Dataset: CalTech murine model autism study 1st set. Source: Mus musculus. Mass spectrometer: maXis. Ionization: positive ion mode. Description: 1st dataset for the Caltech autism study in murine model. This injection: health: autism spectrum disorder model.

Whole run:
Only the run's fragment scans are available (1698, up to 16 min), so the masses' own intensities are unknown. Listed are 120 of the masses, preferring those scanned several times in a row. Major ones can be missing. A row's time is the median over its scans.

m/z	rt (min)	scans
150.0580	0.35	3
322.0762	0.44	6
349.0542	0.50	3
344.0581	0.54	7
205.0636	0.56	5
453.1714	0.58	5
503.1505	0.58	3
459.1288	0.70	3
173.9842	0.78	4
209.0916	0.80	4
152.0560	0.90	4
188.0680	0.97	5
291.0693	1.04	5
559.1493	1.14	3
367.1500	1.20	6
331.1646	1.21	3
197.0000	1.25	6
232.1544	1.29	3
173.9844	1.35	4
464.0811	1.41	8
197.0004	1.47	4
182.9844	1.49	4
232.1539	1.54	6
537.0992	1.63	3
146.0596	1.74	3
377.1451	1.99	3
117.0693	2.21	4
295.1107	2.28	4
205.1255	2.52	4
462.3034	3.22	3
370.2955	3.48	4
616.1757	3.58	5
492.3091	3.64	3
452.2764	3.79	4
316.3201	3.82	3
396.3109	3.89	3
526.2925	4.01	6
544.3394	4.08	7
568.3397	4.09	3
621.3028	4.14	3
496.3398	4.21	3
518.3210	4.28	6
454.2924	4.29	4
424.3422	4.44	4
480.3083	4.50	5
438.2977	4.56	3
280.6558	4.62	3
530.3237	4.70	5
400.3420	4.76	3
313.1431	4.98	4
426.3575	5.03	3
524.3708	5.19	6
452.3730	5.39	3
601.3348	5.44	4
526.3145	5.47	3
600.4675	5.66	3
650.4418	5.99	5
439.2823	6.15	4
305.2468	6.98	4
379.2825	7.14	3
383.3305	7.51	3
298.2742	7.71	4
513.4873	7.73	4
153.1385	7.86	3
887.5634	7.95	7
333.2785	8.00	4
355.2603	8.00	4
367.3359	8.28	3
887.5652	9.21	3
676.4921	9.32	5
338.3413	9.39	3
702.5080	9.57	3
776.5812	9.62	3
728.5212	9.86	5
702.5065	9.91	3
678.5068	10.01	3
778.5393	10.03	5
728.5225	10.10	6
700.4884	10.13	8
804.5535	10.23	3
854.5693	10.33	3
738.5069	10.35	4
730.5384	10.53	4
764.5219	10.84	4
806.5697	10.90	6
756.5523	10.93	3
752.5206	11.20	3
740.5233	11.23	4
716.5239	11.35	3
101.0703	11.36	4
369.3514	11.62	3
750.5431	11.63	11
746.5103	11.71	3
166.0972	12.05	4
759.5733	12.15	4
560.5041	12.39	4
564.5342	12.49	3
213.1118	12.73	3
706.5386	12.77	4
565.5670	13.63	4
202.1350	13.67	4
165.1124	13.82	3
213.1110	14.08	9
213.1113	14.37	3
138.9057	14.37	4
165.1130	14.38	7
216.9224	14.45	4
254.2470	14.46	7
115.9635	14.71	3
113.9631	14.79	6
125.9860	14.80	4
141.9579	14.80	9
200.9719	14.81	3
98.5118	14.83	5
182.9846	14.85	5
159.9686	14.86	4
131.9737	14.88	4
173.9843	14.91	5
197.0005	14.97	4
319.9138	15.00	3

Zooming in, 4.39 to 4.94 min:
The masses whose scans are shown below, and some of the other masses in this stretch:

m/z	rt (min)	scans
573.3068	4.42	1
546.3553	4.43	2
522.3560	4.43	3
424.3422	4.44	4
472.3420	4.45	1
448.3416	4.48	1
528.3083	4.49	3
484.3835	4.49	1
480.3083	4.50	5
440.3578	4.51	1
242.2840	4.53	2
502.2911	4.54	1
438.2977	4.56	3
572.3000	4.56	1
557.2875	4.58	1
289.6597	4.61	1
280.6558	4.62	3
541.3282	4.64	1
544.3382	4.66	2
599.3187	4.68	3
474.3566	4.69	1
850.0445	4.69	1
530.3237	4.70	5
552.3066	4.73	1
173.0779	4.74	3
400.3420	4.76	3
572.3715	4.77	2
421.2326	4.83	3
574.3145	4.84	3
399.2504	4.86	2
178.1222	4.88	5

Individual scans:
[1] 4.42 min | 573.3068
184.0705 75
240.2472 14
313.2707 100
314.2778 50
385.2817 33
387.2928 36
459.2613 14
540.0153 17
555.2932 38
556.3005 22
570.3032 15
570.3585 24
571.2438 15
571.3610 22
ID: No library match. Ranked ion formulas (unconfirmed): C33H41N4O5+ 0.17.

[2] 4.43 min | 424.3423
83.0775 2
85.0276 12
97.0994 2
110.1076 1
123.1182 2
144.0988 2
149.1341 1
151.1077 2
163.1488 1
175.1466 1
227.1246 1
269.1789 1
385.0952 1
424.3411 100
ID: Composition C25H46NO4+; not identified further.

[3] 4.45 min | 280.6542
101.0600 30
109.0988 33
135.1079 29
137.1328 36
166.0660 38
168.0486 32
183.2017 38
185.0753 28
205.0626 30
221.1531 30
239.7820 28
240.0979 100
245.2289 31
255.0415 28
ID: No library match. No confident formula.

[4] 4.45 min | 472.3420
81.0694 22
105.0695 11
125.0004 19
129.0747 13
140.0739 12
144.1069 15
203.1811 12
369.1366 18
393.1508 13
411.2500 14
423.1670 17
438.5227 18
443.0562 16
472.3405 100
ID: Peaks explained: 105.0695 C8H9+, 81.0694 C6H9+. Tentative composition C29H46NO4+. Much of the strong signal is not assigned to this ion.

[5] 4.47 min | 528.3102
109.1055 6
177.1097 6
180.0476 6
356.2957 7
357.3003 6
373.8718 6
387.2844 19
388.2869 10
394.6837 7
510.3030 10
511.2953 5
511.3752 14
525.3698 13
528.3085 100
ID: Tentative composition C27H47NO7P+. A better scan would help confirm this.

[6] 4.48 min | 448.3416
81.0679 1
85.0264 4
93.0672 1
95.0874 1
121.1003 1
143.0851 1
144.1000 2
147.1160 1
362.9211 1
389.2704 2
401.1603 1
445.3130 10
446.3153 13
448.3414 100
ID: Tentative composition C27H46NO4+.

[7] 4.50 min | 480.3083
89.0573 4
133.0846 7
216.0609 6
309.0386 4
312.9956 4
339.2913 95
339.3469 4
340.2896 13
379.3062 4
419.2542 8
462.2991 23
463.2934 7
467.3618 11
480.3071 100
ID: Composition C23H47NO7P+; not identified further.

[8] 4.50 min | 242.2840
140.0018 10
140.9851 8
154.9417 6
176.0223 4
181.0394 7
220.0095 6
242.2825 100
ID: Composition C16H36N+; not identified further.

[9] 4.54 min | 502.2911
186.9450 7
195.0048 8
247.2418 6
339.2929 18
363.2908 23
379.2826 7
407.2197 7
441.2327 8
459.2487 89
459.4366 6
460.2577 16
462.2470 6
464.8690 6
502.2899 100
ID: Tentatively the lipid LPE 18:1 (C23H46NO7P, [M+Na]+).

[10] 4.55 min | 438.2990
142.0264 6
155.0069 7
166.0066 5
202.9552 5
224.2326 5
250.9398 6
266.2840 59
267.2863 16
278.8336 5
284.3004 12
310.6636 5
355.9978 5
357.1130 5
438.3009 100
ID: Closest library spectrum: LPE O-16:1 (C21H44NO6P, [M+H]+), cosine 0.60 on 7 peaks; too weak to name it. No confident formula.

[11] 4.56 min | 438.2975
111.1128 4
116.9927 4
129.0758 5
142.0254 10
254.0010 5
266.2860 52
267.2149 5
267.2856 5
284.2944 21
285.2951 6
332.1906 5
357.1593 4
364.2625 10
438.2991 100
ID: Fragments: 284.2944 C18H38NO+, 142.0254 C2H9NO4P+. Composition C21H45NO6P+; not identified further.

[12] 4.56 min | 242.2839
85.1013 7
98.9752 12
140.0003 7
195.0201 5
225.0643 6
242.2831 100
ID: Composition C16H36N+; not identified further.

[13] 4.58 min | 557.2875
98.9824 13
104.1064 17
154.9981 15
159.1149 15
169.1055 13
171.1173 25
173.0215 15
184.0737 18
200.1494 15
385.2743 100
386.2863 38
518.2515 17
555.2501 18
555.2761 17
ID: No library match. No confident formula. Fragments with one fitting formula: 104.1064 C5H14NO+.

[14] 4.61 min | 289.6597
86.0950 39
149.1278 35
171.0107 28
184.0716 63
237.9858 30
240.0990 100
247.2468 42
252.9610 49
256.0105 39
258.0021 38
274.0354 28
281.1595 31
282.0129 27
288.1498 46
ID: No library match. No confident formula.

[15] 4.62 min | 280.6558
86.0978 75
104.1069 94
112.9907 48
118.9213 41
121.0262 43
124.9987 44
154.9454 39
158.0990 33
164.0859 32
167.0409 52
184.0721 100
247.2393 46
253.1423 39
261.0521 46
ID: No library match. No confident formula.

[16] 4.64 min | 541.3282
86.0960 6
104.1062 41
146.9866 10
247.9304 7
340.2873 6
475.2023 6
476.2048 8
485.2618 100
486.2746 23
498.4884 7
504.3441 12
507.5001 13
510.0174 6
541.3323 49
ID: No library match. No confident formula. Fragments with one fitting formula: 104.1062 C5H14NO+, 86.0960 C5H12N+.

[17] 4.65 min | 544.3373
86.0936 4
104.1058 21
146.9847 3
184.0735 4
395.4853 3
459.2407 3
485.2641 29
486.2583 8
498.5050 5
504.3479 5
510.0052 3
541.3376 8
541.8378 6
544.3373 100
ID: Probably LPC 18:1, C26H52NO7P, as [M+Na]+.

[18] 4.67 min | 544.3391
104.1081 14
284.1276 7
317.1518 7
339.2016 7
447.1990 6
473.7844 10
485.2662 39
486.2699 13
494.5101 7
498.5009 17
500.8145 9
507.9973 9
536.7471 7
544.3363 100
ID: Composition C26H52NNaO7P+; not identified further. A better scan would help confirm this.

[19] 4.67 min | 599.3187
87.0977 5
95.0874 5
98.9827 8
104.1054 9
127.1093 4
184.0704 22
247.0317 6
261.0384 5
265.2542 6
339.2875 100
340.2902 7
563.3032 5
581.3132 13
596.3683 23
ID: Fragments: 339.2875 C21H39O3+, 261.0384 C13H9O6+. Probably LPI 18:1, C27H51O12P, as [M+H]+.

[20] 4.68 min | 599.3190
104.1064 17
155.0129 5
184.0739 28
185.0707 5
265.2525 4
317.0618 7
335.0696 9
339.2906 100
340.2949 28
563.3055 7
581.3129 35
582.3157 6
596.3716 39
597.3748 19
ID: Tentative composition C27H52O12P+. A better scan would help confirm this.

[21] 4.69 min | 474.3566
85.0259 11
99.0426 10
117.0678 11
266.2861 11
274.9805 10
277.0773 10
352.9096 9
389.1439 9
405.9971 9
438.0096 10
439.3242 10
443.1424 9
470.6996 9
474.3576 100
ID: Tentative composition C29H48NO4+. A better scan would help confirm this.

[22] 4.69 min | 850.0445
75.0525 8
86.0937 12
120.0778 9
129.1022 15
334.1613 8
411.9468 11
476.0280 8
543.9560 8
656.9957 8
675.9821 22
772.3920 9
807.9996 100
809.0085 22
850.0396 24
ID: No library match. No confident formula. Fragments with one fitting formula: 129.1022 C6H13N2O+.

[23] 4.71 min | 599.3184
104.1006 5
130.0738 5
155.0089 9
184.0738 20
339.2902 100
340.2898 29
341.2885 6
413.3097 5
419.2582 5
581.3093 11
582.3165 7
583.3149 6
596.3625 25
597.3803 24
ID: Composition C27H52O12P+; not identified further.

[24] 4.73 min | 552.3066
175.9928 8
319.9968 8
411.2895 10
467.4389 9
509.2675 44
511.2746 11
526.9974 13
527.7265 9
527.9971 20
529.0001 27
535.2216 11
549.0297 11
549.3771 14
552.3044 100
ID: Composition C27H48NNaO7P+; not identified further. This ion alone may not settle the call.

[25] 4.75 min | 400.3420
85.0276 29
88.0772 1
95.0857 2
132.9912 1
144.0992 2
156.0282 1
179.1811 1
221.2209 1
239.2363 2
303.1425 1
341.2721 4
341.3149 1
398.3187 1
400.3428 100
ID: Composition C23H46NO4+; not identified further. Likely class: Fatty Acyls. A better scan would help confirm this.

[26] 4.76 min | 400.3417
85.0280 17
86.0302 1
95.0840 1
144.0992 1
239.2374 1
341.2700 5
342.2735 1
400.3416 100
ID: Composition C23H46NO4+; not identified further. Likely class: Fatty Acyls. A better scan would help confirm this.

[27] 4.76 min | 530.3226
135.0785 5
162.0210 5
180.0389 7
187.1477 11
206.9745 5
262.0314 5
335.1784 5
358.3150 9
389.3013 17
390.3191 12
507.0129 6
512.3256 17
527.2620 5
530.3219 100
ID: Composition C27H49NO7P+; not identified further. A better scan would help confirm this.

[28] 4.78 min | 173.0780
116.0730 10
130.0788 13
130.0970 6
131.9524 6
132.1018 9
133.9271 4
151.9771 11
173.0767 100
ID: Tentative composition C6H14NaO4+. This ion alone may not settle the call.

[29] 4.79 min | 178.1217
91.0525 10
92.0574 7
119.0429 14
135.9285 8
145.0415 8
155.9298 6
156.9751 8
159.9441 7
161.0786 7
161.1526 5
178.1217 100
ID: Composition C11H16NO+; not identified further. A better scan would help confirm this.

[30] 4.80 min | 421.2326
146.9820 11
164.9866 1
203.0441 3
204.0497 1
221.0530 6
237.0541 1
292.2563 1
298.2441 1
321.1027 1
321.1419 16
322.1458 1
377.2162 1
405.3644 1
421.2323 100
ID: [M+Na]+ of C18H39O7P, probably Tri(butoxyethyl)phosphate, CCCCOCCOP(=O)(OCCOCCCC)OCCOCCCC. Likely class: Organic phosphoric acids and derivatives. This ion alone may not settle the call.

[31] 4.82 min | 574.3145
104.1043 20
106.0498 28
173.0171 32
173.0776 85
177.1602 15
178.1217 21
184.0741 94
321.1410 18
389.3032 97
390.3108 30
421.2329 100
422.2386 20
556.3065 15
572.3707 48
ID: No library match. No confident formula. Fragments with one fitting formula: 106.0498 C3H8NO3+.

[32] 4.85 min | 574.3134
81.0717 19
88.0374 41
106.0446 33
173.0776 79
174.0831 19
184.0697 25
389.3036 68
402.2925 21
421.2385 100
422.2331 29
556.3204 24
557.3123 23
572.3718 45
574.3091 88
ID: Composition C28H49NO9P+; not identified further. A better scan would help confirm this.

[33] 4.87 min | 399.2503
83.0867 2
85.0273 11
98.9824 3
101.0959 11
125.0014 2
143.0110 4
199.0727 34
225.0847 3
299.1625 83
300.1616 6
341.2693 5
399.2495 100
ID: Comes out with scan 30, and the two masses fit one molecule, C18H39O7P, as [M+Na]+ there and [M+H]+ here. So this ion is probably C18H40O7P+.

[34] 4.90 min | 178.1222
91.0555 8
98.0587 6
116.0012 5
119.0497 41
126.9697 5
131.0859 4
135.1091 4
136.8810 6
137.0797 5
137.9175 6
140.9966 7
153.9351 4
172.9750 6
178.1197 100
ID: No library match. No confident formula. Precursor loses C3H9N to 119.0497. Fragments with one fitting formula: 131.0859 C10H11+.

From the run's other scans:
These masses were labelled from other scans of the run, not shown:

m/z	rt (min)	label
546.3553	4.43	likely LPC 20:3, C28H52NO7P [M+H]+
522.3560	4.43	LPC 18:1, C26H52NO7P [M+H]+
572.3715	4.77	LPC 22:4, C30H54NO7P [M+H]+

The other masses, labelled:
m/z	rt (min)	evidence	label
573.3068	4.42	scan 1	no label
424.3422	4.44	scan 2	probably C25H46NO4+
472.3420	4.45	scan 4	tentatively C29H46NO4+ (the spectrum may be mixed)
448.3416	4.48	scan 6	tentatively C27H46NO4+
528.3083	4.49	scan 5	tentatively C27H47NO7P+
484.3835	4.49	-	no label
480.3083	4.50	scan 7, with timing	probably [M+H]+ of the molecule that gives 502.2911 (tentatively LPE 18:1)
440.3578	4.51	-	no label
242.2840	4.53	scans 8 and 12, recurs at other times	probably C16H36N+ (perhaps background, or a peak's tail)
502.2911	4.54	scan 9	tentatively LPE 18:1, C23H46NO7P [M+Na]+
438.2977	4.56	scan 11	probably C21H45NO6P+
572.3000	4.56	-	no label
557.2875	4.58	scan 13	no label
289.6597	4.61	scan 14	no label
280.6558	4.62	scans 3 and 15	no label
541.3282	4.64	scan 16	no label
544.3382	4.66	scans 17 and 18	likely LPC 18:1, C26H52NO7P [M+Na]+
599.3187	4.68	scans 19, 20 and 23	likely LPI 18:1, C27H51O12P [M+H]+
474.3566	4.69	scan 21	tentatively C29H48NO4+
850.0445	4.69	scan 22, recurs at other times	no label (perhaps background, or a peak's tail)
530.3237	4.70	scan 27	probably C27H49NO7P+
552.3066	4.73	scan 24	probably C27H48NNaO7P+
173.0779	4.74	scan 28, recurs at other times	tentatively C6H14NaO4+ (perhaps background, or a peak's tail)
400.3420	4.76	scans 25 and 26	probably C23H46NO4+
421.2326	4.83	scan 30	likely Tri(butoxyethyl)phosphate, C18H39O7P [M+Na]+, usually a lab contaminant
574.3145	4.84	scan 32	probably C28H49NO9P+
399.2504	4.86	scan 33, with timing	probably [M+H]+ of the molecule that gives 421.2326 (likely Tri(butoxyethyl)phosphate), usually a lab contaminant
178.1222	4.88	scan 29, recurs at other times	probably C11H16NO+ (perhaps background, or a peak's tail)

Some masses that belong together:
- At 4.54 min, 2 masses probably come from one molecule, tentatively LPE 18:1 (C23H46NO7P): 502.2911 [M+Na]+ and 480.3083 [M+H]+.
- At 4.83 min, 2 masses probably come from one molecule, likely Tri(butoxyethyl)phosphate (C18H39O7P), usually a lab contaminant: 421.2326 [M+Na]+ and 399.2504 [M+H]+.